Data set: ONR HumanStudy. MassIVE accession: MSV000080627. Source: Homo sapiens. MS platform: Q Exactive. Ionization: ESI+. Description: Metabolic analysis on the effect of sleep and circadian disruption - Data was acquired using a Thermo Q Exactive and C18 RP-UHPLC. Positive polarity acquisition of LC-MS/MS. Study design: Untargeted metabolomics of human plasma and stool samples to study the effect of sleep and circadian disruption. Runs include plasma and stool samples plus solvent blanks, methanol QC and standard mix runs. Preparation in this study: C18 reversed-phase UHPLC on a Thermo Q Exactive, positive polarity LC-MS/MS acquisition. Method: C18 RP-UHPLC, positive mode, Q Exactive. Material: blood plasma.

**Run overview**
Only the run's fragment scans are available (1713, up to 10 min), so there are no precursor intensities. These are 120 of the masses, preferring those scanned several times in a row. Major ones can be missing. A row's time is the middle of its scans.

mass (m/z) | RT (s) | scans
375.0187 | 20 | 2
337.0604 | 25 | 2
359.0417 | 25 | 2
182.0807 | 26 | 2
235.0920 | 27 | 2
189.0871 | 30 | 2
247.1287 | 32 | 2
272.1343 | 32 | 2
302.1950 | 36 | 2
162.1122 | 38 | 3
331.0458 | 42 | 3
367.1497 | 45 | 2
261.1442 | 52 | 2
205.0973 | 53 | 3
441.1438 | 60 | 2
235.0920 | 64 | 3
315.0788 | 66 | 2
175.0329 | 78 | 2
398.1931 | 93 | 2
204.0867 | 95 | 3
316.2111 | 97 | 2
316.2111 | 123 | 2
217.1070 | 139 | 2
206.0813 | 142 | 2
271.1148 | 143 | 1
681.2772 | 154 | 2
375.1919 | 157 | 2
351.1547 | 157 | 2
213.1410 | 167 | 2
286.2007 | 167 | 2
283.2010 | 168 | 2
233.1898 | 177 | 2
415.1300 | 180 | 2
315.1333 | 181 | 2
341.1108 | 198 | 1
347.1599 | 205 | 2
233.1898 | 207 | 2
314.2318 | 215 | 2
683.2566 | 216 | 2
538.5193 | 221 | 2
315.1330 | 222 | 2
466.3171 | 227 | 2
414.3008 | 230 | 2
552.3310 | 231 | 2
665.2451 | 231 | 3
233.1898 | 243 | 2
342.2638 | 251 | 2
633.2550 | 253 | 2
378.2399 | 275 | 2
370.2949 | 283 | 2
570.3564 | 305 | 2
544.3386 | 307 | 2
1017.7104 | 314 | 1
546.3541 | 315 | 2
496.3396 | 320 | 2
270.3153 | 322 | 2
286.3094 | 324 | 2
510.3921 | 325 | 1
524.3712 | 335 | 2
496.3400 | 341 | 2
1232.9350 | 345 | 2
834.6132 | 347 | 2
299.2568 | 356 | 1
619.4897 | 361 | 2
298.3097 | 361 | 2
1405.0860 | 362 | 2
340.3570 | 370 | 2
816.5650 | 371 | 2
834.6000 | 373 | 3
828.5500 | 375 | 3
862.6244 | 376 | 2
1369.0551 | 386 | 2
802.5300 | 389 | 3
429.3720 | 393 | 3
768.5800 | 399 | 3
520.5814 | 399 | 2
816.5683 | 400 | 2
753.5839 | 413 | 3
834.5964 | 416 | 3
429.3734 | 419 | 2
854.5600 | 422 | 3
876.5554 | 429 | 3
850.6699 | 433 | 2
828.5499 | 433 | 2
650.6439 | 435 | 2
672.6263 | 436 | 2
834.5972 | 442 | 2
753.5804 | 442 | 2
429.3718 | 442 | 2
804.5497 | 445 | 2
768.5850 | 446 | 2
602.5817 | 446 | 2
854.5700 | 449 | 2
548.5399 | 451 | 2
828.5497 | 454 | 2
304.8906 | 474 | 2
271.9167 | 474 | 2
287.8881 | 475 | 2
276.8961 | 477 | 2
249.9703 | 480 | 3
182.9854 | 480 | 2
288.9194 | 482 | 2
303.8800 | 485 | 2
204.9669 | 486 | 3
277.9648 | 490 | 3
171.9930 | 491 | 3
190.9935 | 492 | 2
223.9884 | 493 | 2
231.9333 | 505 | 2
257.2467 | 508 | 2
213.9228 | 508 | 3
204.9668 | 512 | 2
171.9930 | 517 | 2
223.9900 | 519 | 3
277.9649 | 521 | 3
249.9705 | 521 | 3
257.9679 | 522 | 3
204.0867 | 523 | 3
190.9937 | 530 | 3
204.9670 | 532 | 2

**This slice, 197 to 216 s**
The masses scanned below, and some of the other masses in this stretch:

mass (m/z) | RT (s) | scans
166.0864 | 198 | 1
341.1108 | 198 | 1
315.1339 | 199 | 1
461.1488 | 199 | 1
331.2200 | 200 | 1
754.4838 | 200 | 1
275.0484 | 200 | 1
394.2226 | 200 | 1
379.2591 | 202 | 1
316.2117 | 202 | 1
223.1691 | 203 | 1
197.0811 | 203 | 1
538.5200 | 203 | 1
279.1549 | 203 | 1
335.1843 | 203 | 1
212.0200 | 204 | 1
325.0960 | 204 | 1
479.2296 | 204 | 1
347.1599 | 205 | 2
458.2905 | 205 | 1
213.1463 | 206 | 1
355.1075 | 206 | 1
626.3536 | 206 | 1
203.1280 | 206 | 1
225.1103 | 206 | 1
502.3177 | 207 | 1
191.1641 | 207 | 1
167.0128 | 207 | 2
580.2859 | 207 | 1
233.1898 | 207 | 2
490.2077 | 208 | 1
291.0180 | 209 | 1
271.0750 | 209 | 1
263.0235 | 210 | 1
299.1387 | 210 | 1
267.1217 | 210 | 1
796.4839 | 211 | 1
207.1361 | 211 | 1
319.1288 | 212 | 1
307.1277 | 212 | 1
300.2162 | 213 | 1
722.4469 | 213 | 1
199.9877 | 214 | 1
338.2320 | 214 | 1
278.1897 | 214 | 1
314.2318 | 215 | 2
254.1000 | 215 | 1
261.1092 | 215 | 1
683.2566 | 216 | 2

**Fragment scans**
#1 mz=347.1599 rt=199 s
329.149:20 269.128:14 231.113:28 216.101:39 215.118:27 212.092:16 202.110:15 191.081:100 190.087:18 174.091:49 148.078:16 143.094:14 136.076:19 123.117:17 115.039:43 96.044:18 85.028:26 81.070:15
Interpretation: Tentative composition C18H23N2O5+. (p = 0.75).
Peaks:
  329.149 C18H21N2O4+ loss of H2O
  269.128 C16H17N2O2+ loss of C2H6O3
  231.113 C13H15N2O2+
  216.101 C13H14NO2+
  215.118 C13H15N2O+
  212.092 C10H14NO4+
  202.110 C12H14N2O+•
  191.081 C10H11N2O2+
  190.087 C11H12NO2+
  174.091 C11H12NO+
  136.076 C8H10NO+
  123.117 C9H15+
  115.039 C5H7O3+
  96.044 C5H6NO+
  85.028 C4H5O2+
  81.070 C6H9+

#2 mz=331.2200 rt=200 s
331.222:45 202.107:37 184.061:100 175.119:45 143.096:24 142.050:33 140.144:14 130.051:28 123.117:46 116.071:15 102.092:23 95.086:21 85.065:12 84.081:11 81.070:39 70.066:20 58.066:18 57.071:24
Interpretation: Fragments with one fitting formula: 140.144 C9H18N+, 123.117 C9H15+, 116.071 C5H10NO2+, 102.092 C5H12NO+, 95.086 C7H11+, 85.065 C5H9O+, 84.081 C5H10N+, 81.070 C6H9+, 70.066 C4H8N+, 58.066 C3H8N+, 57.071 C4H9+.

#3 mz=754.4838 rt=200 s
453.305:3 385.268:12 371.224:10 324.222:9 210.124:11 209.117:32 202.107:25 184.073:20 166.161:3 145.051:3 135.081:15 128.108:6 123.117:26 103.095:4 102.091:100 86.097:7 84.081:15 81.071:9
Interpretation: Fragments with one fitting formula: 135.081 C9H11O+, 123.117 C9H15+, 86.097 C5H12N+, 84.081 C5H10N+, 81.071 C6H9+.

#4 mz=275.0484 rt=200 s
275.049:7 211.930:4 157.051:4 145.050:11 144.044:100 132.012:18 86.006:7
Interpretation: Likely formula C13H10N2O3S ([M+H]+, ion C13H11N2O3S+). (p = 0.97).
Candidates for C13H10N2O3S [M+H]+, with the chance of each:
  49% Indolokine A4, O=C(C1=NC(C(=O)O)CS1)c1c[nH]c2ccccc12
  51% something else
Peaks:
  275.049 precursor
  144.044 C9H6NO+
  132.012 C4H6NO2S+
  86.006 C3H4NS+

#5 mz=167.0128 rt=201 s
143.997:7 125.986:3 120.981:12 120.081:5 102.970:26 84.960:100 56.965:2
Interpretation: Likely inorganic or metal-containing ion. (p = 0.80)

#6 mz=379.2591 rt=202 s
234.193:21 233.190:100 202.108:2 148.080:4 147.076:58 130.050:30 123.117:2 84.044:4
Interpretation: Formula candidates: C21H35N2O4+, score 0.83. If right, neutral C21H34N2O4, [M+H]+. Under C21H35N2O4+: peaks explained: 233.190 C16H25O+, 147.076 C5H11N2O3+, 130.050 C5H8NO3+, 84.044 C4H6NO+.

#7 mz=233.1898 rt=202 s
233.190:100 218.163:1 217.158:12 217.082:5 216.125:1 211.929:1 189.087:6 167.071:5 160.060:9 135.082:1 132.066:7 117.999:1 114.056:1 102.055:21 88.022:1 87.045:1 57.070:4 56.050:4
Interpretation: Tentative composition C16H25O+. The call may need more than this one scan.

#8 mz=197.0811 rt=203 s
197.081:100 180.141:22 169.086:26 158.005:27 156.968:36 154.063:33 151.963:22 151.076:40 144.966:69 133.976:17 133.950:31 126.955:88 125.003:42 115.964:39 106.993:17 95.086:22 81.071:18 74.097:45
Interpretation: Likely calcium adduct ion: CaC5H16N3ONa+. (p = 0.65)

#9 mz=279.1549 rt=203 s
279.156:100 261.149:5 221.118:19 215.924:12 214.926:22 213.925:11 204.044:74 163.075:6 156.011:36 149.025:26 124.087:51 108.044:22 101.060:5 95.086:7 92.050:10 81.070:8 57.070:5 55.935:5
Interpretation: Fragments with one fitting formula: 101.060 C5H9O2+, 95.086 C7H11+, 92.050 C6H6N+, 81.070 C6H9+, 57.070 C4H9+.

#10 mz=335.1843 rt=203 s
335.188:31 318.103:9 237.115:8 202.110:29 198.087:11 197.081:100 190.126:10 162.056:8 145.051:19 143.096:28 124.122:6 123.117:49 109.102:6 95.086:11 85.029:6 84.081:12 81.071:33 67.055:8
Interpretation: Fragments with one fitting formula: 123.117 C9H15+, 109.102 C8H13+, 95.086 C7H11+, 85.029 C4H5O2+, 84.081 C5H10N+, 81.071 C6H9+, 67.055 C5H7+.

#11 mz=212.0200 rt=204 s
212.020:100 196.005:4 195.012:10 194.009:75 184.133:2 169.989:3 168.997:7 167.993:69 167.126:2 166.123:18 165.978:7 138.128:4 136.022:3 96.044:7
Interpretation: [M+H]+ of C9H9NOS2, probably 2-(1,3-benzothiazol-2-ylsulfanyl)ethanol, OCCSc1nc2ccccc2s1. (p = 0.77). Likely class: Benzothiazoles.
Candidates for C9H9NOS2 [M+H]+, with the chance of each:
  77% 2-(1,3-benzothiazol-2-ylsulfanyl)ethanol, OCCSc1nc2ccccc2s1
  23% something else
Peaks:
  212.020 precursor
  194.009 C9H8NS2+ loss of H2O
  167.993 C7H6NS2+ loss of C2H4O
  165.978 C7H4NS2+ loss of C2H6O
  96.044 C5H6NO+

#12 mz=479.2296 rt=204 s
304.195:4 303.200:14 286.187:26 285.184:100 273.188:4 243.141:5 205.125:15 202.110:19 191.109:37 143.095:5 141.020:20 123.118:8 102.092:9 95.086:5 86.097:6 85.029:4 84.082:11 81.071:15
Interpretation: Mass differences fit C6H8O6 to 303.200. Fragments with one fitting formula: 123.118 C9H15+, 102.092 C5H12NO+, 86.097 C5H12N+, 84.082 C5H10N+, 81.071 C6H9+.

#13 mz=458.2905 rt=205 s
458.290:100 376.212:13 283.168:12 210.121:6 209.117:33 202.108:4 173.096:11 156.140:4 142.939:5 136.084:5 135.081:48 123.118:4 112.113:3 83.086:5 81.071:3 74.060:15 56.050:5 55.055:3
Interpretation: Likely formula C27H39NO5 ([M+H]+, ion C27H40NO5+). (p = 0.94). Likely class: Benzene and substituted derivatives.
Candidates for C27H39NO5 [M+H]+, with the chance of each:
  22% CC(C)(c1ccc(OCC(O)CO)cc1)c1ccc(OCC(O)CNC2CCCCC2)cc1 (in silico)
  78% something else
Peaks:
  458.290 precursor
  376.212 C21H30NO5+ loss of C6H10
  283.168 C19H23O2+
  209.117 C12H17O3+
  202.108 C9H16NO4+
  173.096 C12H13O+
  135.081 C9H11O+
  83.086 C6H11+
  81.071 C6H9+
  74.060 C3H8NO+
  56.050 C3H6N+
  55.055 C4H7+

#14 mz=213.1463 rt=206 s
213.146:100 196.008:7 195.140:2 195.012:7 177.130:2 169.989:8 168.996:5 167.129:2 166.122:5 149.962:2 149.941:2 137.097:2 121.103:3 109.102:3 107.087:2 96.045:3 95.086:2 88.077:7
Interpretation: Ion formula C10H22NaO3+; adduct and structure open. This ion alone may not settle the call.

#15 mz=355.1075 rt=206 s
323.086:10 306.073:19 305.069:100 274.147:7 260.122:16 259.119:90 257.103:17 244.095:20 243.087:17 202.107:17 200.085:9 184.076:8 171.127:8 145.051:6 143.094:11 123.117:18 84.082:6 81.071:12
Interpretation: Likely formula C14H18N4O5S ([M+H]+, ion C14H19N4O5S+). This scan alone may not settle the call. (p = 0.84).
Peaks:
  305.069 C13H13N4O3S+
  259.119 C13H15N4O2+ loss of CH4O3S
  257.103 C13H13N4O2+
  244.095 C12H12N4O2+•
  243.087 C12H11N4O2+
  202.107 C9H16NO4+
  200.085 C8H14N3OS+
  145.051 C7H5N4+
  123.117 C9H15+
  84.082 C5H10N+
  81.071 C6H9+

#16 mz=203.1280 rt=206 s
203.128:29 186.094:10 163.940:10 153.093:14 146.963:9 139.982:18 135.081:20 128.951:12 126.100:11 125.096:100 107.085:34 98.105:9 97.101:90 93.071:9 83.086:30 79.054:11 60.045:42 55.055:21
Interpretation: [M+H]+ of C10H18O4; a weak lead is Sebacic acid, O=C(O)CCCCCCCCC(=O)O or something close to it. (p = 0.66).
Peaks:
  203.128 precursor
  135.081 C9H11O+
  125.096 C8H13O+ loss of C2H6O3
  107.085 C8H11+
  97.101 C7H13+
  93.071 C7H9+
  83.086 C6H11+
  79.054 C6H7+
  55.055 C4H7+

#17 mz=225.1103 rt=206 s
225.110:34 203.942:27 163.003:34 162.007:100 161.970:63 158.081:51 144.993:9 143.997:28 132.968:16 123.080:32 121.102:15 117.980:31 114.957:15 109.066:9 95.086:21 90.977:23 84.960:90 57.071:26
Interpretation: Elutes with scan 16, and the two masses fit one molecule, C10H18O4, as [M+H]+ there and [M+Na]+ here. The ion is then C10H18NaO4+.

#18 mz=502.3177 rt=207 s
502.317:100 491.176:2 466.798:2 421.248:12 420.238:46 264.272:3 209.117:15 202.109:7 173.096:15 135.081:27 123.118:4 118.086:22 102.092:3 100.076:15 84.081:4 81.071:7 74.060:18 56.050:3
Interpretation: Fragments with one fitting formula: 135.081 C9H11O+, 118.086 C5H12NO2+, 102.092 C5H12NO+, 84.081 C5H10N+, 81.071 C6H9+, 74.060 C3H8NO+, 56.050 C3H6N+.

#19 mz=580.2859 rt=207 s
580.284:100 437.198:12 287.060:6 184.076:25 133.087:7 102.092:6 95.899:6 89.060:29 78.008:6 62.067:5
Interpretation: Fragments with one fitting formula: 133.087 C6H13O3+, 102.092 C5H12NO+, 89.060 C4H9O2+. Formula candidates: C24H48NNaO11P+, score 0.16.

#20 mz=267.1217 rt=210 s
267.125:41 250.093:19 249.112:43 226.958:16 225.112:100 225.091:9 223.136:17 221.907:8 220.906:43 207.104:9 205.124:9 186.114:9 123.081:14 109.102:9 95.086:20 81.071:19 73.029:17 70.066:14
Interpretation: Mass differences fit H2O to 249.112, C2H2O to 225.112. Fragments with one fitting formula: 123.081 C8H11O+, 109.102 C8H13+, 95.086 C7H11+, 81.071 C6H9+, 73.029 C3H5O2+, 70.066 C4H8N+.

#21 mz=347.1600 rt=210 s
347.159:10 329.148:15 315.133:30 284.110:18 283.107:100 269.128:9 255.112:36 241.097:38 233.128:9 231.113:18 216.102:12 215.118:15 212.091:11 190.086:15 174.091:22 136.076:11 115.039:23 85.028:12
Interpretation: Likely formula C18H22N2O5 ([M+H]+, ion C18H23N2O5+). (p = 0.88).
Peaks:
  347.159 precursor
  329.148 C18H21N2O4+ loss of H2O
  315.133 C17H19N2O4+ loss of CH4O
  283.107 C16H15N2O3+
  269.128 C16H17N2O2+ loss of C2H6O3
  255.112 C15H15N2O2+ loss of C3H8O3
  241.097 C14H13N2O2+
  233.128 C13H17N2O2+
  231.113 C13H15N2O2+
  216.102 C13H14NO2+
  215.118 C13H15N2O+
  212.091 C10H14NO4+
  190.086 C11H12NO2+
  174.091 C11H12NO+
  136.076 C8H10NO+
  115.039 C5H7O3+
  85.028 C4H5O2+

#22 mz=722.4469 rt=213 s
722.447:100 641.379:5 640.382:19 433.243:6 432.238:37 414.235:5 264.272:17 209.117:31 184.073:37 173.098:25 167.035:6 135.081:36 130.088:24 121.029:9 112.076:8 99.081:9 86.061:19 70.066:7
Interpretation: Fragments with one fitting formula: 135.081 C9H11O+, 112.076 C6H10NO+, 99.081 C6H11O+, 86.061 C4H8NO+, 70.066 C4H8N+.

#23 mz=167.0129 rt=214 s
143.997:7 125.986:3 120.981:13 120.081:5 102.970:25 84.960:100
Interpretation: Likely inorganic or metal-containing ion. (p = 0.80)

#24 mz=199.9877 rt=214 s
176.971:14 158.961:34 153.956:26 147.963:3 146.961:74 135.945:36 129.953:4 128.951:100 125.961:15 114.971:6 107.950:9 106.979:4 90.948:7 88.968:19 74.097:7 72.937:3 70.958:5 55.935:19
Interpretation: Likely inorganic or metal-containing ion. (p = 0.80)

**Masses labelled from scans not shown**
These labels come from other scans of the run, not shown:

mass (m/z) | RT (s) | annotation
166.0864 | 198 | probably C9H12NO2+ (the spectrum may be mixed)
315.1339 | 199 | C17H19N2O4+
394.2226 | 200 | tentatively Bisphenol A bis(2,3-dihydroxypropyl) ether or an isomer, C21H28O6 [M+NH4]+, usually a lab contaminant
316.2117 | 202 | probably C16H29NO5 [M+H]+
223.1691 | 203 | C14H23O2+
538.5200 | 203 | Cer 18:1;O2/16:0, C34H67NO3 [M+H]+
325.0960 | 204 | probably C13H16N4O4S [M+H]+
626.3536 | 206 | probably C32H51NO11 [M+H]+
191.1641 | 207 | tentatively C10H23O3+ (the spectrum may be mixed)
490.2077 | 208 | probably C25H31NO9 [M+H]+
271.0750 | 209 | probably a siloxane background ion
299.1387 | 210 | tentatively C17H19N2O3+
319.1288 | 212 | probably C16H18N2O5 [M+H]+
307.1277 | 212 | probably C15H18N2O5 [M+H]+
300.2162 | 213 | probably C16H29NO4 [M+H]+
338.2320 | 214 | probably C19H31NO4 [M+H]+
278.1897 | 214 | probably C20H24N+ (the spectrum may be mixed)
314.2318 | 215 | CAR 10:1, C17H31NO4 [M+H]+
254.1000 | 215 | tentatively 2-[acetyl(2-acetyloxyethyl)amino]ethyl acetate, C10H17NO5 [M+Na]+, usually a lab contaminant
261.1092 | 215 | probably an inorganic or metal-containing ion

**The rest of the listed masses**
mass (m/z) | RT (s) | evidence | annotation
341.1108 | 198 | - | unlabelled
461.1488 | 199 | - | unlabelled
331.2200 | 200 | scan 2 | unlabelled
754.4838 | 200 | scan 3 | unlabelled
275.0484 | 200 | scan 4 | probably C13H10N2O3S [M+H]+
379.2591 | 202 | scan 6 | unlabelled
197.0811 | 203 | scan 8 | probably a calcium adduct ion
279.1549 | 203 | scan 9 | unlabelled
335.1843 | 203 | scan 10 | unlabelled
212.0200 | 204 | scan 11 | likely 2-(1,3-benzothiazol-2-ylsulfanyl)ethanol, C9H9NOS2 [M+H]+, usually a lab contaminant
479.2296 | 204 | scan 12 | unlabelled
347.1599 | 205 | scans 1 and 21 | probably C18H22N2O5 [M+H]+
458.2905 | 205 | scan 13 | probably C27H39NO5 [M+H]+
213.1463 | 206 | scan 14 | probably C10H22NaO3+
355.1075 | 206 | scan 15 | probably C14H18N4O5S [M+H]+
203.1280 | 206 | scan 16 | tentatively Sebacic acid or an isomer, C10H18O4 [M+H]+
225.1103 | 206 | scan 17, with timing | probably [M+Na]+ of the molecule that gives 203.1280 (tentatively Sebacic acid or an isomer)
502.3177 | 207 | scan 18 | unlabelled
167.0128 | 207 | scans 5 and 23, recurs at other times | probably an inorganic or metal-containing ion (perhaps background, or a peak's tail)
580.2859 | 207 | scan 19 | unlabelled
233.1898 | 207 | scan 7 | tentatively C16H25O+
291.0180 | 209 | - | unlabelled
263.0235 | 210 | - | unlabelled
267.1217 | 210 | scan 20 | unlabelled
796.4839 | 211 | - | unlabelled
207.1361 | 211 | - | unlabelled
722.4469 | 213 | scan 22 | unlabelled
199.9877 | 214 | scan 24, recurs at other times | probably an inorganic or metal-containing ion (perhaps background, or a peak's tail)
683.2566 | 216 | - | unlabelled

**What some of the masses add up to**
- At 206 s, 2 masses probably come from one molecule, tentatively Sebacic acid or an isomer (C10H18O4): 203.1280 [M+H]+ and 225.1103 [M+Na]+.